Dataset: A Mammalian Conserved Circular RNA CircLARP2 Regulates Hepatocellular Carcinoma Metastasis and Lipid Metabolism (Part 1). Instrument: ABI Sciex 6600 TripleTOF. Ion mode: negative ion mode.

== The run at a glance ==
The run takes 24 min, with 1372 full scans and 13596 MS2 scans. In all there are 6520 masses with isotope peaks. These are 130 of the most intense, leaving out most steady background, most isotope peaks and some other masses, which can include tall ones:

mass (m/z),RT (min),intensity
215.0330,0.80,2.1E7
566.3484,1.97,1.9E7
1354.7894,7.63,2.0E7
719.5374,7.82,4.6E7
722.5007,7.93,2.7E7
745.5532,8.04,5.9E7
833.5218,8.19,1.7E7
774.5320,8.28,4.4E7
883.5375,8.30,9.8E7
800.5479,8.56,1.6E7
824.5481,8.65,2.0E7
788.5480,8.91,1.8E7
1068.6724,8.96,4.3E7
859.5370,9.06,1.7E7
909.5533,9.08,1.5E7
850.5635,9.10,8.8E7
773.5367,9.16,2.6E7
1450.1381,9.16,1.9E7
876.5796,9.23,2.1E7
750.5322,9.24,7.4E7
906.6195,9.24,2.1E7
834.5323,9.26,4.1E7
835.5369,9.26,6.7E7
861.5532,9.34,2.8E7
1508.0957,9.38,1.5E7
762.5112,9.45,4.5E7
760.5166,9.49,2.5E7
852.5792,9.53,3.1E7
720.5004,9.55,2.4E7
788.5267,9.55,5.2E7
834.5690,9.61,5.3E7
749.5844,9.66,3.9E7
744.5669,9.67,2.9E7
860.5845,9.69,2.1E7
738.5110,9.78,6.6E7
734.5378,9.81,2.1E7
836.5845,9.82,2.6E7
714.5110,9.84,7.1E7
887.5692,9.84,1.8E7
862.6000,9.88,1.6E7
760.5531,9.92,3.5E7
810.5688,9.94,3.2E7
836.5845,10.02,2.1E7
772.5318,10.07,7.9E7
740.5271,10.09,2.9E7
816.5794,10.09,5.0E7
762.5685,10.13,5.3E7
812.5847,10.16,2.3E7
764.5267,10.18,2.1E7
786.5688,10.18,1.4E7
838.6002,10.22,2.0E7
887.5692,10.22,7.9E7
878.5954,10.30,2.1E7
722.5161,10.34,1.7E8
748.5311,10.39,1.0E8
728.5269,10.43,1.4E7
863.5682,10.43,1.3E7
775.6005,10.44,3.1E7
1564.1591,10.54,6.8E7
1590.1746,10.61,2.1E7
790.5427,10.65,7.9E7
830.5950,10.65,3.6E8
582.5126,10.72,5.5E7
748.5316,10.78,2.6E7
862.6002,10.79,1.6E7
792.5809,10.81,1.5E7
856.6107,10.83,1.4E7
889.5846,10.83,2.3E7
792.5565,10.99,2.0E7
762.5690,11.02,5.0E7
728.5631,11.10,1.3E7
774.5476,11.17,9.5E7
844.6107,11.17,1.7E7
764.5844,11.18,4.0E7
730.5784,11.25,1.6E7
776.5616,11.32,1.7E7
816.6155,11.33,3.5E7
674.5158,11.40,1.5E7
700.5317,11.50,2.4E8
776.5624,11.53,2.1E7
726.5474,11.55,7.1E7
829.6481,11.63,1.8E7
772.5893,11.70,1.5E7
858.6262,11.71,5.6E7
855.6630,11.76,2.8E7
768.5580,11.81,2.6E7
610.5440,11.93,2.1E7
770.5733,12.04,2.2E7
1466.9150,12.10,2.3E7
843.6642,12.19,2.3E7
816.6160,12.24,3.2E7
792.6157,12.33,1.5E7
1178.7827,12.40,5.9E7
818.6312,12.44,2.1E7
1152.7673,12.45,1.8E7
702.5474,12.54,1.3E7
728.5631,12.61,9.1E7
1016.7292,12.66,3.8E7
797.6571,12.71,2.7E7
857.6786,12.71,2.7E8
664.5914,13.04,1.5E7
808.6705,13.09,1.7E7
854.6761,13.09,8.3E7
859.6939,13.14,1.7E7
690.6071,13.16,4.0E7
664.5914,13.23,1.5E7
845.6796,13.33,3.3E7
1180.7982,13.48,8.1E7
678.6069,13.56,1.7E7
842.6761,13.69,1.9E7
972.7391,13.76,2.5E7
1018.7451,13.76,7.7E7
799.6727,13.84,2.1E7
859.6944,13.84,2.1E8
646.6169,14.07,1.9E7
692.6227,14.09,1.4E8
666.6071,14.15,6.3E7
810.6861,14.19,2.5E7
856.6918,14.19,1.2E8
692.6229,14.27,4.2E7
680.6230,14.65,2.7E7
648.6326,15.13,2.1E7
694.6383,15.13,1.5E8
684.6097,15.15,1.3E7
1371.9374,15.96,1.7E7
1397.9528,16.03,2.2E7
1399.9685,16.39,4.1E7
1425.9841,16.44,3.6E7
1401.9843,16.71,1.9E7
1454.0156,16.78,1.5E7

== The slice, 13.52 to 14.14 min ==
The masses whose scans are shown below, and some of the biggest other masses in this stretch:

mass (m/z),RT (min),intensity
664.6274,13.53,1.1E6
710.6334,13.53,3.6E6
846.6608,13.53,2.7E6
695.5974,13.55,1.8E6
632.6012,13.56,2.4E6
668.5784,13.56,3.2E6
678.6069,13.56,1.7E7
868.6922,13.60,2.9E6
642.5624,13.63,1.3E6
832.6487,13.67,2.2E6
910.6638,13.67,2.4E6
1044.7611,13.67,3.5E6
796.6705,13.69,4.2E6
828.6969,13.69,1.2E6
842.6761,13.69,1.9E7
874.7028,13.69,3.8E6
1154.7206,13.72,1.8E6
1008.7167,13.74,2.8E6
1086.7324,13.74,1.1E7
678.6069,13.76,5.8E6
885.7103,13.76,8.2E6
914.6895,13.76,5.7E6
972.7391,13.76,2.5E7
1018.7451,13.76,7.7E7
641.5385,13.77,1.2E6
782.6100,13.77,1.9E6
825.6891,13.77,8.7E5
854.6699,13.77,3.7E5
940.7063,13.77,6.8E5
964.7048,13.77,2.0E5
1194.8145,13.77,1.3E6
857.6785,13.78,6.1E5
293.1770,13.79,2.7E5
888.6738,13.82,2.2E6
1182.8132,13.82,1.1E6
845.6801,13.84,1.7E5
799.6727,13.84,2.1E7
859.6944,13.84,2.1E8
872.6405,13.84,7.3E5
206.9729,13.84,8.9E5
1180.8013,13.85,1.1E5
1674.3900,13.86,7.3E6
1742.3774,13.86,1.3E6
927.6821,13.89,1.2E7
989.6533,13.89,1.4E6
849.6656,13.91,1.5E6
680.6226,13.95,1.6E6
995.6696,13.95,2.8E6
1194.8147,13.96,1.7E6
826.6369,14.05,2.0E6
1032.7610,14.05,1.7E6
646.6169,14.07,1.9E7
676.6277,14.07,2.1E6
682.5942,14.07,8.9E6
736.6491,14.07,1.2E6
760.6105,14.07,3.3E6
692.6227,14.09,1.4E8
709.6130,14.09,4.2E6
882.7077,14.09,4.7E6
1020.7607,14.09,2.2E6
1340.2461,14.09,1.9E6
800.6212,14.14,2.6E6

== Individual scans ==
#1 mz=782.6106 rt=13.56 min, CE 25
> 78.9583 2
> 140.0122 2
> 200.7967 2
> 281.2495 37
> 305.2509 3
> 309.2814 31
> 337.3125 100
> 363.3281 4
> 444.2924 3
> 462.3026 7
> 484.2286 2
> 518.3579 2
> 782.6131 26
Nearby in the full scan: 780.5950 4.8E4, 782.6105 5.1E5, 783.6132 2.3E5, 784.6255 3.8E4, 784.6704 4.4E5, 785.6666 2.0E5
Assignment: Likely formula C45H86NO7P ([M-H]-, ion C45H85NO7P-). Class: Glycerophospholipids.
Assigned peaks: 782.6131 precursor; 337.3125 C22H41O2-; 309.2814 C20H37O2-; 281.2495 C18H33O2-

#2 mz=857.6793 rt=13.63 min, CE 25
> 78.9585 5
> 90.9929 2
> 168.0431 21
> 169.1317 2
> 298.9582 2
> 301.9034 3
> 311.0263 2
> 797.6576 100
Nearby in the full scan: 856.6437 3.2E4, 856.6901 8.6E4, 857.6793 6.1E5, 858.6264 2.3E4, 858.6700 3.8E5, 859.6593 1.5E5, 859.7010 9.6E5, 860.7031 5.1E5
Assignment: Level 3: SM 42:2;O2 | C47H93N2O6P | [M+HCOO]-.
Assigned peaks: 797.6576 C46H90N2O6P- loss of C2H4O2; 168.0431 C4H11NO4P-; 78.9585 O3P-

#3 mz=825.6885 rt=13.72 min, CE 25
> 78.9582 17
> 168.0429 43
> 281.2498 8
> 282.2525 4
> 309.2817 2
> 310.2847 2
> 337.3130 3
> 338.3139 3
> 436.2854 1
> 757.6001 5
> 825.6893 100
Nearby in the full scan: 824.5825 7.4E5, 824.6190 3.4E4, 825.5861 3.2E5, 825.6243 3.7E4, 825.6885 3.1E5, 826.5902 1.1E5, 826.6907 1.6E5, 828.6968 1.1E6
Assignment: Likely formula C48H95N2O6P ([M-H]-, ion C48H94N2O6P-). Class: Sphingolipids.
Assigned peaks: 825.6893 precursor; 337.3130 C22H41O2-; 309.2817 C20H37O2-; 281.2498 C18H33O2-; 168.0429 C4H11NO4P-

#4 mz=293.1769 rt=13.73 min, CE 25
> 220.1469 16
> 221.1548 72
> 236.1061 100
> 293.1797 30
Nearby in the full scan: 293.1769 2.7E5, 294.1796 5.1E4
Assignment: Likely formula C17H26O4 ([M-H]-, ion C17H25O4-).
Possible structures for C17H26O4 [M-H]- (probability): 0.18 CC(C)(C)C1=CC(O)(CCC(=O)O)C=C(C(C)(C)C)C1=O; 0.04 CCOC(=O)C1=CC(O)(C(C)(C)C)C(=O)C(C(C)(C)C)=C1; 0.04 (3,5-ditert-butyl-4-hydroxyphenyl) 3-hydroxypropanoate, CC(C)(C)c1cc(OC(=O)CCO)cc(C(C)(C)C)c1O; 0.74 none of these
Assigned peaks: 293.1797 precursor; 236.1061 C13H16O4-•; 221.1548 C14H21O2- loss of C3H4O2; 220.1469 C14H20O2-•

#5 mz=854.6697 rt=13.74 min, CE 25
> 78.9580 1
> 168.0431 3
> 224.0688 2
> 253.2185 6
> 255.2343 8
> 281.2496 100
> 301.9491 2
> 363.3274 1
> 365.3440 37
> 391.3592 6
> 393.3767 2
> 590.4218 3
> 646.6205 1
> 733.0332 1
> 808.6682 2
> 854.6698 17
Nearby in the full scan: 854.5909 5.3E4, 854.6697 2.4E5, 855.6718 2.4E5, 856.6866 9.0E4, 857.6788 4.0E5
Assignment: Likely formula C49H94NO8P ([M-H]-, ion C49H93NO8P-). Class: Glycerophospholipids.
Possible structures for C49H94NO8P [M-H]- (probability): 0.08 CCCCCCCCC=CCCCCCCCCCCCCCC(=O)OCC(COP(=O)(O)OCCN(C)C)OC(=O)CCCCCCCC=CCCCCCCCC; 0.07 CCCCCCC=CCCCCCCCCCC(=O)OCC(COP(=O)(O)OCCN(C)C)OC(=O)CCCCCCCCCCCCCC=CCCCCCCCC; 0.85 none of these
Assigned peaks: 854.6698 precursor; 391.3592 C26H47O2-; 365.3440 C24H45O2-; 281.2496 C18H33O2-; 255.2343 C16H31O2-; 253.2185 C16H29O2-

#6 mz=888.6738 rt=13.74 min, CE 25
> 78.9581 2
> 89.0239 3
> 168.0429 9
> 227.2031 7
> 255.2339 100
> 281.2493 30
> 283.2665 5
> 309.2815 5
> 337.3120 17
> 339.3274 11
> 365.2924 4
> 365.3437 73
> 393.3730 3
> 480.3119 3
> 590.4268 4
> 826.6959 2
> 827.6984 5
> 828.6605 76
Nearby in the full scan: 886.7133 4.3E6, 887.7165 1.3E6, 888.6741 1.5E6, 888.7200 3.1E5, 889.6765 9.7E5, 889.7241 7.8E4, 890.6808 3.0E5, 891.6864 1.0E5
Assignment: Composition C49H95NO10P-; not identified further. Class: Glycerophospholipids.
Assigned peaks: 365.3437 C24H45O2-; 365.2924 C19H41O6-; 339.3274 C22H43O2-; 337.3120 C22H41O2-; 309.2815 C20H37O2-; 281.2493 C18H33O2-; 255.2339 C16H31O2-; 227.2031 C14H27O2-; 168.0429 C4H11NO4P-

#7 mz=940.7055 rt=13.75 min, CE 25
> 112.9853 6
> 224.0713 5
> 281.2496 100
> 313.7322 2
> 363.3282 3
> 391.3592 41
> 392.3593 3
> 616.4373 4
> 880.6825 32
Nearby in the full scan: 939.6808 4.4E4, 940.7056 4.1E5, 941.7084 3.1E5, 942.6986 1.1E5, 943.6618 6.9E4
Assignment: Fragments are those of a phosphatidylcholine. Mass fits PC 18:1_26:2, C52H98NO8P, as [M+HCOO]-.
Assigned peaks: 880.6825 C51H95NO8P- loss of C2H4O2; 616.4373 C33H63NO7P-; 391.3592 C26H47O2-; 281.2496 C18H33O2-

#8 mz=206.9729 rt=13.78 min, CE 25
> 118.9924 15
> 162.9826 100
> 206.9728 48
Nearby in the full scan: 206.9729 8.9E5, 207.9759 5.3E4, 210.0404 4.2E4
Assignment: Reads as inorganic or metal-containing ion. This scan alone may not settle the call.

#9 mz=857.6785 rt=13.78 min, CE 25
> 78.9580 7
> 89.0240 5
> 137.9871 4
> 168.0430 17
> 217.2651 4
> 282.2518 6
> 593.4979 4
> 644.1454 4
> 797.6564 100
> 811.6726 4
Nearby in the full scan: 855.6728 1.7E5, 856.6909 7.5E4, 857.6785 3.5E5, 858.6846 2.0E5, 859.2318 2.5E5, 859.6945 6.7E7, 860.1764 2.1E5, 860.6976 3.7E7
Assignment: Fragments are those of a sphingomyelin. Mass fits SM 42:2;O2, C47H93N2O6P, as [M+HCOO]-. Only the total of carbons and double bonds is known.
Assigned peaks: 811.6726 C47H92N2O6P- loss of CH2O2; 797.6564 C46H90N2O6P- loss of C2H4O2; 168.0430 C4H11NO4P-; 89.0240 C3H5O3-

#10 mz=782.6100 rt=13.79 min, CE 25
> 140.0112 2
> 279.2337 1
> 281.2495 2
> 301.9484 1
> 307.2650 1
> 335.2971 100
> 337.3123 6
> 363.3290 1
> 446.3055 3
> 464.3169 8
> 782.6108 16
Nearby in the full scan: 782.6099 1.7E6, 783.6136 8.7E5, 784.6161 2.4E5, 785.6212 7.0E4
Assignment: Likely formula C45H86NO7P ([M-H]-, ion C45H85NO7P-). Class: Glycerophospholipids.
Assigned peaks: 782.6108 precursor; 464.3169 C23H47NO6P-; 337.3123 C22H41O2-; 335.2971 C22H39O2-

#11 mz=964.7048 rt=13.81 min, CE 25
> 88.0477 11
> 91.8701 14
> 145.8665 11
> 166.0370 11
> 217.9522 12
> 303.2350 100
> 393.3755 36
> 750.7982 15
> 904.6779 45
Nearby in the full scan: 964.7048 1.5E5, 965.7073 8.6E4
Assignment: Lipid: PC 20:4_26:1 (C54H98NO8P, [M+HCOO]-). Double-bond positions are not determined.
Assigned peaks: 393.3755 C26H49O2-; 166.0370 C4H8NO6-

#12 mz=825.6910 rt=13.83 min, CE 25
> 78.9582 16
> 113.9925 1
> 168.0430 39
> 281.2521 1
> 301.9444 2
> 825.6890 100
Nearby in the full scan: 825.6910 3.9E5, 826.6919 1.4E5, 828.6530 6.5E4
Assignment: Likely formula C48H95N2O6P ([M-H]-, ion C48H94N2O6P-). Class: Sphingolipids.
Assigned peaks: 825.6890 precursor; 168.0430 C4H11NO4P-

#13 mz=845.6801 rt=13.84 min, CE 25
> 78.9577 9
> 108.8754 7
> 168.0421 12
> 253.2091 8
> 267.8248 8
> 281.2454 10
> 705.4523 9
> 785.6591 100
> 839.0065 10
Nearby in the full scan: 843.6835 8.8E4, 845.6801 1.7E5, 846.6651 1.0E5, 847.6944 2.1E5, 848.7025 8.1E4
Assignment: Best ion formula, uncertain: C47H94N2O8P-. This scan alone may not settle the call.
Assigned peaks: 785.6591 C45H90N2O6P- loss of C2H4O2

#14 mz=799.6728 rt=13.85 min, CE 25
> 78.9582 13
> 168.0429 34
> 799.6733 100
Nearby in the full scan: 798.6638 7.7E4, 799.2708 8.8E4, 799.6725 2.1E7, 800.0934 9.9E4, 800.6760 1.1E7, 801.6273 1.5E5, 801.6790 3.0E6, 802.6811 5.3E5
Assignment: Likely formula C46H93N2O6P ([M-H]-, ion C46H92N2O6P-).
Assigned peaks: 799.6733 precursor; 168.0429 C4H11NO4P-

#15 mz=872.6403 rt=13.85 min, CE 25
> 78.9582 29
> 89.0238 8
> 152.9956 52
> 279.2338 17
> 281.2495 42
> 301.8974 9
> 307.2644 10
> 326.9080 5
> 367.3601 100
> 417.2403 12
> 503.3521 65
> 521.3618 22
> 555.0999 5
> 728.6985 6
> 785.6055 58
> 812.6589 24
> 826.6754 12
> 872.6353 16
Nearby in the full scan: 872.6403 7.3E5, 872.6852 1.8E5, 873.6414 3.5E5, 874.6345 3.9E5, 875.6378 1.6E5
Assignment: PS 18:1_24:0, C48H92NO10P, [M-H]-; phosphatidylserine by its class-specific fragments.
Assigned peaks: 872.6353 precursor; 521.3618 C27H54O7P-; 503.3521 C27H52O6P-; 367.3601 C24H47O2-; 307.2644 C20H35O2-; 281.2495 C18H33O2-; 279.2338 C18H31O2-; 152.9956 C3H6O5P-; 89.0238 C3H5O3-

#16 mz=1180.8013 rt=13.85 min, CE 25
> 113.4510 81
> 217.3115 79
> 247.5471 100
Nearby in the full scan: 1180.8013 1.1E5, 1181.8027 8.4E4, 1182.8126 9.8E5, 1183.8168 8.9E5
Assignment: Composition C61H114NO20-; not identified further. This scan alone may not settle the call. Some main peaks are unassigned, so the spectrum may be mixed.

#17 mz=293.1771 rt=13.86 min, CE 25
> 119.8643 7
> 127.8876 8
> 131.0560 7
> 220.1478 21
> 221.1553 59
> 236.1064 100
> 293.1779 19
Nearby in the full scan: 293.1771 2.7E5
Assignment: Likely formula C17H26O4 ([M-H]-, ion C17H25O4-).
Possible structures for C17H26O4 [M-H]- (probability): 0.18 CC(C)(C)C1=CC(O)(CCC(=O)O)C=C(C(C)(C)C)C1=O; 0.04 CCOC(=O)C1=CC(O)(C(C)(C)C)C(=O)C(C(C)(C)C)=C1; 0.04 (3,5-ditert-butyl-4-hydroxyphenyl) 3-hydroxypropanoate, CC(C)(C)c1cc(OC(=O)CCO)cc(C(C)(C)C)c1O; 0.74 none of these
Assigned peaks: 293.1779 precursor; 236.1064 C13H16O4-•; 221.1553 C14H21O2- loss of C3H4O2; 220.1478 C14H20O2-•

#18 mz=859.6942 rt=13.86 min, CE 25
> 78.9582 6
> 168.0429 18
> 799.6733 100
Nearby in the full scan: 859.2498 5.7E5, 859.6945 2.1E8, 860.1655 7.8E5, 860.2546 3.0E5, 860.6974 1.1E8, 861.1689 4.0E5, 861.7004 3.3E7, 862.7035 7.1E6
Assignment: Likely formula C47H95N2O6P ([M+HCOO]-, ion C48H96N2O8P-).
Assigned peaks: 799.6733 C46H92N2O6P- loss of C2H4O2; 168.0429 C4H11NO4P-

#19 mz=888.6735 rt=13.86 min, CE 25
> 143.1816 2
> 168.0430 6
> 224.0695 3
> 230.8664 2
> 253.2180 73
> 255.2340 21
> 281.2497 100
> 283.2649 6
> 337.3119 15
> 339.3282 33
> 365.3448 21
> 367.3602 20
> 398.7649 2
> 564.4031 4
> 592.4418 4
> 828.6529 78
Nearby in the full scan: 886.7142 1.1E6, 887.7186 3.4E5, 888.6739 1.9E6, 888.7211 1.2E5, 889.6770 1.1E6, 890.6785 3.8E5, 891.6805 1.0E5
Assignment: phosphatidylcholine; PC 40:1; C48H94NO8P; [M+HCOO]-.
Assigned peaks: 828.6529 C47H91NO8P- loss of C2H4O2; 367.3602 C24H47O2-; 365.3448 C24H45O2-; 339.3282 C22H43O2-; 337.3119 C22H41O2-; 283.2649 C18H35O2-; 281.2497 C18H33O2-; 255.2340 C16H31O2-; 253.2180 C16H29O2-; 168.0430 C4H11NO4P-

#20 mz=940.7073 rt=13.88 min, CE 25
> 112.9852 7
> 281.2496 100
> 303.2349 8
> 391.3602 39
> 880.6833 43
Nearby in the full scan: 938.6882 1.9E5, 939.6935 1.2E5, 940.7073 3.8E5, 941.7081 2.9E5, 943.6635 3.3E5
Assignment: Fragments are those of a phosphatidylcholine. Mass fits PC 18:1_26:2, C52H98NO8P, as [M+HCOO]-.
Assigned peaks: 880.6833 C51H95NO8P- loss of C2H4O2; 391.3602 C26H47O2-; 303.2349 C20H31O2-; 281.2496 C18H33O2-

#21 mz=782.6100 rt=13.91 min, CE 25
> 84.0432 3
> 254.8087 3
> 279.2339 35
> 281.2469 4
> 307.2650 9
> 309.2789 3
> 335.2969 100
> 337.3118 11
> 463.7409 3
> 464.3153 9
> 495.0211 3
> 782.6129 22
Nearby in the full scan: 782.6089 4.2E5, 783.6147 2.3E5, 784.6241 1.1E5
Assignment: Likely formula C45H86NO7P ([M-H]-, ion C45H85NO7P-). Class: Glycerophospholipids.
Assigned peaks: 782.6129 precursor; 464.3153 C23H47NO6P-; 337.3118 C22H41O2-; 335.2969 C22H39O2-; 307.2650 C20H35O2-; 279.2339 C18H31O2-

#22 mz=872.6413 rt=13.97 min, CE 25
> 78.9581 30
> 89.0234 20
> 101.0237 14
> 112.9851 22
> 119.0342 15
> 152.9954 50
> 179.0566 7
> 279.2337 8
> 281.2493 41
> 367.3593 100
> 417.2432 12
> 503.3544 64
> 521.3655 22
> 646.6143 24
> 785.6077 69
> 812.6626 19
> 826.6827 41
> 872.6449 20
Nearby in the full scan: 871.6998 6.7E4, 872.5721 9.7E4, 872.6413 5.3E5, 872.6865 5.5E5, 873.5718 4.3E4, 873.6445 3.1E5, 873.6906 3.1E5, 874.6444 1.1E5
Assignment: Best ion formula, uncertain: C48H91NO10P-. Class: Glycerophospholipids. The spectrum may be mixed.
Assigned peaks: 872.6449 precursor; 785.6077 C45H86O8P- loss of C3H5NO2; 521.3655 C30H52NO4P-•; 417.2432 C21H38O6P-; 367.3593 C24H47O2-; 281.2493 C18H33O2-; 279.2337 C18H31O2-; 179.0566 C6H11O6-; 152.9954 C3H6O5P-

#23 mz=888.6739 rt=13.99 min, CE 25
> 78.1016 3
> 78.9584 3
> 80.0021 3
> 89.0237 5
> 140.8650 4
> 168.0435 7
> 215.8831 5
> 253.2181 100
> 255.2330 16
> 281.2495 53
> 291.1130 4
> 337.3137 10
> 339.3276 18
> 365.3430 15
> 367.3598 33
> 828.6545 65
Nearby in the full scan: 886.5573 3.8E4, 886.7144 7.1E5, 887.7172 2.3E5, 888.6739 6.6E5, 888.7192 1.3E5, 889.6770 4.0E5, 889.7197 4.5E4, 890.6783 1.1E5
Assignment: Fragments are those of a phosphatidylcholine. Mass fits PC 40:1, C48H94NO8P, as [M+HCOO]-. Only the total of carbons and double bonds is known.
Assigned peaks: 367.3598 C24H47O2-; 365.3430 C24H45O2-; 339.3276 C22H43O2-; 281.2495 C18H33O2-; 255.2330 C16H31O2-; 253.2181 C16H29O2-; 168.0435 C4H11NO4P-

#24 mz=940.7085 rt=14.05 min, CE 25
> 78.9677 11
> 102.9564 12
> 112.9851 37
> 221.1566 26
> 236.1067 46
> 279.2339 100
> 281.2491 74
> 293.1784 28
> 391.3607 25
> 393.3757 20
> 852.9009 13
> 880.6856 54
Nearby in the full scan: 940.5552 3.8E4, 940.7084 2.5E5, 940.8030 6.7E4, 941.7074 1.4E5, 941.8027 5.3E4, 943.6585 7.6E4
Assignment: [M+HCOO]- of PC 44:3, C52H98NO8P (rule-based lipid annotation). Sum composition; the individual chains are not resolved.
Assigned peaks: 880.6856 C51H95NO8P- loss of C2H4O2; 393.3757 C26H49O2-; 281.2491 C18H33O2-; 279.2339 C18H31O2-; 236.1067 C9H19NO4P-

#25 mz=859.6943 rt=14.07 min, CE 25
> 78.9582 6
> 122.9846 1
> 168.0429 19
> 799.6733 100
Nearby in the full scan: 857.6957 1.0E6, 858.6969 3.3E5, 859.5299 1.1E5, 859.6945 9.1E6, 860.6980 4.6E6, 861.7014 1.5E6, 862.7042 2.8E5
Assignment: Likely formula C47H95N2O6P ([M+HCOO]-, ion C48H96N2O8P-).
Assigned peaks: 799.6733 C46H92N2O6P- loss of C2H4O2; 168.0429 C4H11NO4P-

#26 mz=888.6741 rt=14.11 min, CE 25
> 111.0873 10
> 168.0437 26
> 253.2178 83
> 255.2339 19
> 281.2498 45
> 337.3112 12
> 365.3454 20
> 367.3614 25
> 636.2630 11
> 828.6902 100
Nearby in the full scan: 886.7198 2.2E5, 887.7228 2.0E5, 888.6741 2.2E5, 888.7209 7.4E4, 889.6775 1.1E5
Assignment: Likely formula C48H94NO8P ([M+HCOO]-, ion C49H95NO10P-). Class: Glycerophospholipids.
Assigned peaks: 281.2498 C18H33O2-; 255.2339 C16H31O2-; 253.2178 C16H29O2-; 168.0437 C4H11NO4P-

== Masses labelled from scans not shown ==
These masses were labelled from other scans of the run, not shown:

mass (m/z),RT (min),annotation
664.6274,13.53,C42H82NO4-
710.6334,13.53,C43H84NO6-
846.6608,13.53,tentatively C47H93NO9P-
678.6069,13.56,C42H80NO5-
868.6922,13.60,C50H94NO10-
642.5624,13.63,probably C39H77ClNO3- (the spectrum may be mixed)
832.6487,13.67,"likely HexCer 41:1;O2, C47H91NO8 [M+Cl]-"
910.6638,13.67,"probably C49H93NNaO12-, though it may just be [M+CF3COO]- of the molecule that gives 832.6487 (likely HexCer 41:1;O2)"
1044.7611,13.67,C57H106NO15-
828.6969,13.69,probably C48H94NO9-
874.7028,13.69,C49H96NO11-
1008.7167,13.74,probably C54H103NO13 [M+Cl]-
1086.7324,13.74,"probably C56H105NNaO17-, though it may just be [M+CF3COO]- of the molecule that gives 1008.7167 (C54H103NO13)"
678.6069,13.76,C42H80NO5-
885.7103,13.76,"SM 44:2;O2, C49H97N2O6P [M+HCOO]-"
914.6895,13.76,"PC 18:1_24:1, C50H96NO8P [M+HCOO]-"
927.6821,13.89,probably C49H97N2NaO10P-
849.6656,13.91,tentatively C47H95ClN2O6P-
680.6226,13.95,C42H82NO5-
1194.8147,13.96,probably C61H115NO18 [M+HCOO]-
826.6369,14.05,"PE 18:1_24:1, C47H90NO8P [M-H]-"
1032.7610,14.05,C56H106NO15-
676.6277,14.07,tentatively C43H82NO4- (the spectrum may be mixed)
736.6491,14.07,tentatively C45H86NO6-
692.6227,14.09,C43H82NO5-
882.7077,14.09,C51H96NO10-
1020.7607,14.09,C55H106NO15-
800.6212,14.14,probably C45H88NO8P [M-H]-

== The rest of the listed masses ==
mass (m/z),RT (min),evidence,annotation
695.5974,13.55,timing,probably [M+NO3]- of the molecule that gives 678.6069 (C41H79NO3)
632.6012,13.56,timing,probably [M-H]- of the molecule that gives 678.6069 (C41H79NO3)
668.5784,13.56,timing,probably [M+Cl]- of the molecule that gives 678.6069 (C41H79NO3)
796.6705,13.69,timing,probably [M-H]- of the molecule that gives 832.6487 (likely HexCer 41:1;O2)
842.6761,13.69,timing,probably [M+HCOO]- of the molecule that gives 832.6487 (likely HexCer 41:1;O2)
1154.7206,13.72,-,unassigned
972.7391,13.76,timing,probably [M-H]- of the molecule that gives 1008.7167 (C54H103NO13)
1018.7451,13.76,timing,probably [M+HCOO]- of the molecule that gives 1008.7167 (C54H103NO13)
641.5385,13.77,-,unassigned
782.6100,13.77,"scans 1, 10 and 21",probably C45H86NO7P [M-H]-
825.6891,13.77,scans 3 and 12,probably C48H95N2O6P [M-H]-
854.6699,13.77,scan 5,probably C49H94NO8P [M-H]-
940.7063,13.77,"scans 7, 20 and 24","PC 18:1_26:2, C52H98NO8P [M+HCOO]-"
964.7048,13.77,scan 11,"PC 20:4_26:1, C54H98NO8P [M+HCOO]-"
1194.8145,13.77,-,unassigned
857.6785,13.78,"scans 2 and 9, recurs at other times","SM 42:2;O2, C47H93N2O6P [M+HCOO]- (perhaps background, or a peak's tail)"
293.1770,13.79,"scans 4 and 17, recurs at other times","probably C17H26O4 [M-H]- (perhaps background, or a peak's tail)"
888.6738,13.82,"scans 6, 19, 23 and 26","PC 40:1, C48H94NO8P [M+HCOO]-"
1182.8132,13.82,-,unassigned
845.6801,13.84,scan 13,tentatively C47H94N2O8P-
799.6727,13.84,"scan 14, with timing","C46H92N2O6P-, probably an in-source fragment of the molecule that gives 859.6944 (C47H95N2O6P)"
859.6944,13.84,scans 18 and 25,probably C47H95N2O6P [M+HCOO]-
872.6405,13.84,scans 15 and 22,"PS 18:1_24:0, C48H92NO10P [M-H]-"
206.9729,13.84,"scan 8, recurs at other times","probably an inorganic or metal-containing ion (perhaps background, or a peak's tail)"
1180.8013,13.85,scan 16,probably C61H114NO20- (the spectrum may be mixed)
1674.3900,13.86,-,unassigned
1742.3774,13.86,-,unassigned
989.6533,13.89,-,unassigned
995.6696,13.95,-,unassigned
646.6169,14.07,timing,probably [M-H]- of the molecule that gives 692.6227 (C42H81NO3)
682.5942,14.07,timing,probably [M+Cl]- of the molecule that gives 692.6227 (C42H81NO3)
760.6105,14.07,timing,probably [M+HCOO+HCOONa]- of the molecule that gives 692.6227 (C42H81NO3)
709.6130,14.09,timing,probably [M+NO3]- of the molecule that gives 692.6227 (C42H81NO3)
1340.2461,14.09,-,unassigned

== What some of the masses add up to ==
- At 13.56 min, 4 masses probably come from one molecule, C41H79NO3: 678.6069 [M+HCOO]-, 632.6012 [M-H]-, 668.5784 [M+Cl]- and 695.5974 [M+NO3]-.
- At 13.67 min, 3 masses probably come from one molecule, likely HexCer 41:1;O2 (C47H91NO8): 832.6487 [M+Cl]-, 796.6705 [M-H]- and 842.6761 [M+HCOO]-.
- At 13.74 min, 3 masses probably come from one molecule, C54H103NO13: 1008.7167 [M+Cl]-, 972.7391 [M-H]- and 1018.7451 [M+HCOO]-.
- At 13.84 min, 2 masses probably come from one molecule, C47H95N2O6P: 859.6944 [M+HCOO]- and 799.6727 fragment.
- At 14.09 min, 5 masses probably come from one molecule, C42H81NO3: 692.6227 [M+HCOO]-, 646.6169 [M-H]-, 682.5942 [M+Cl]-, 709.6130 [M+NO3]- and 760.6105 [M+HCOO+HCOONa]-.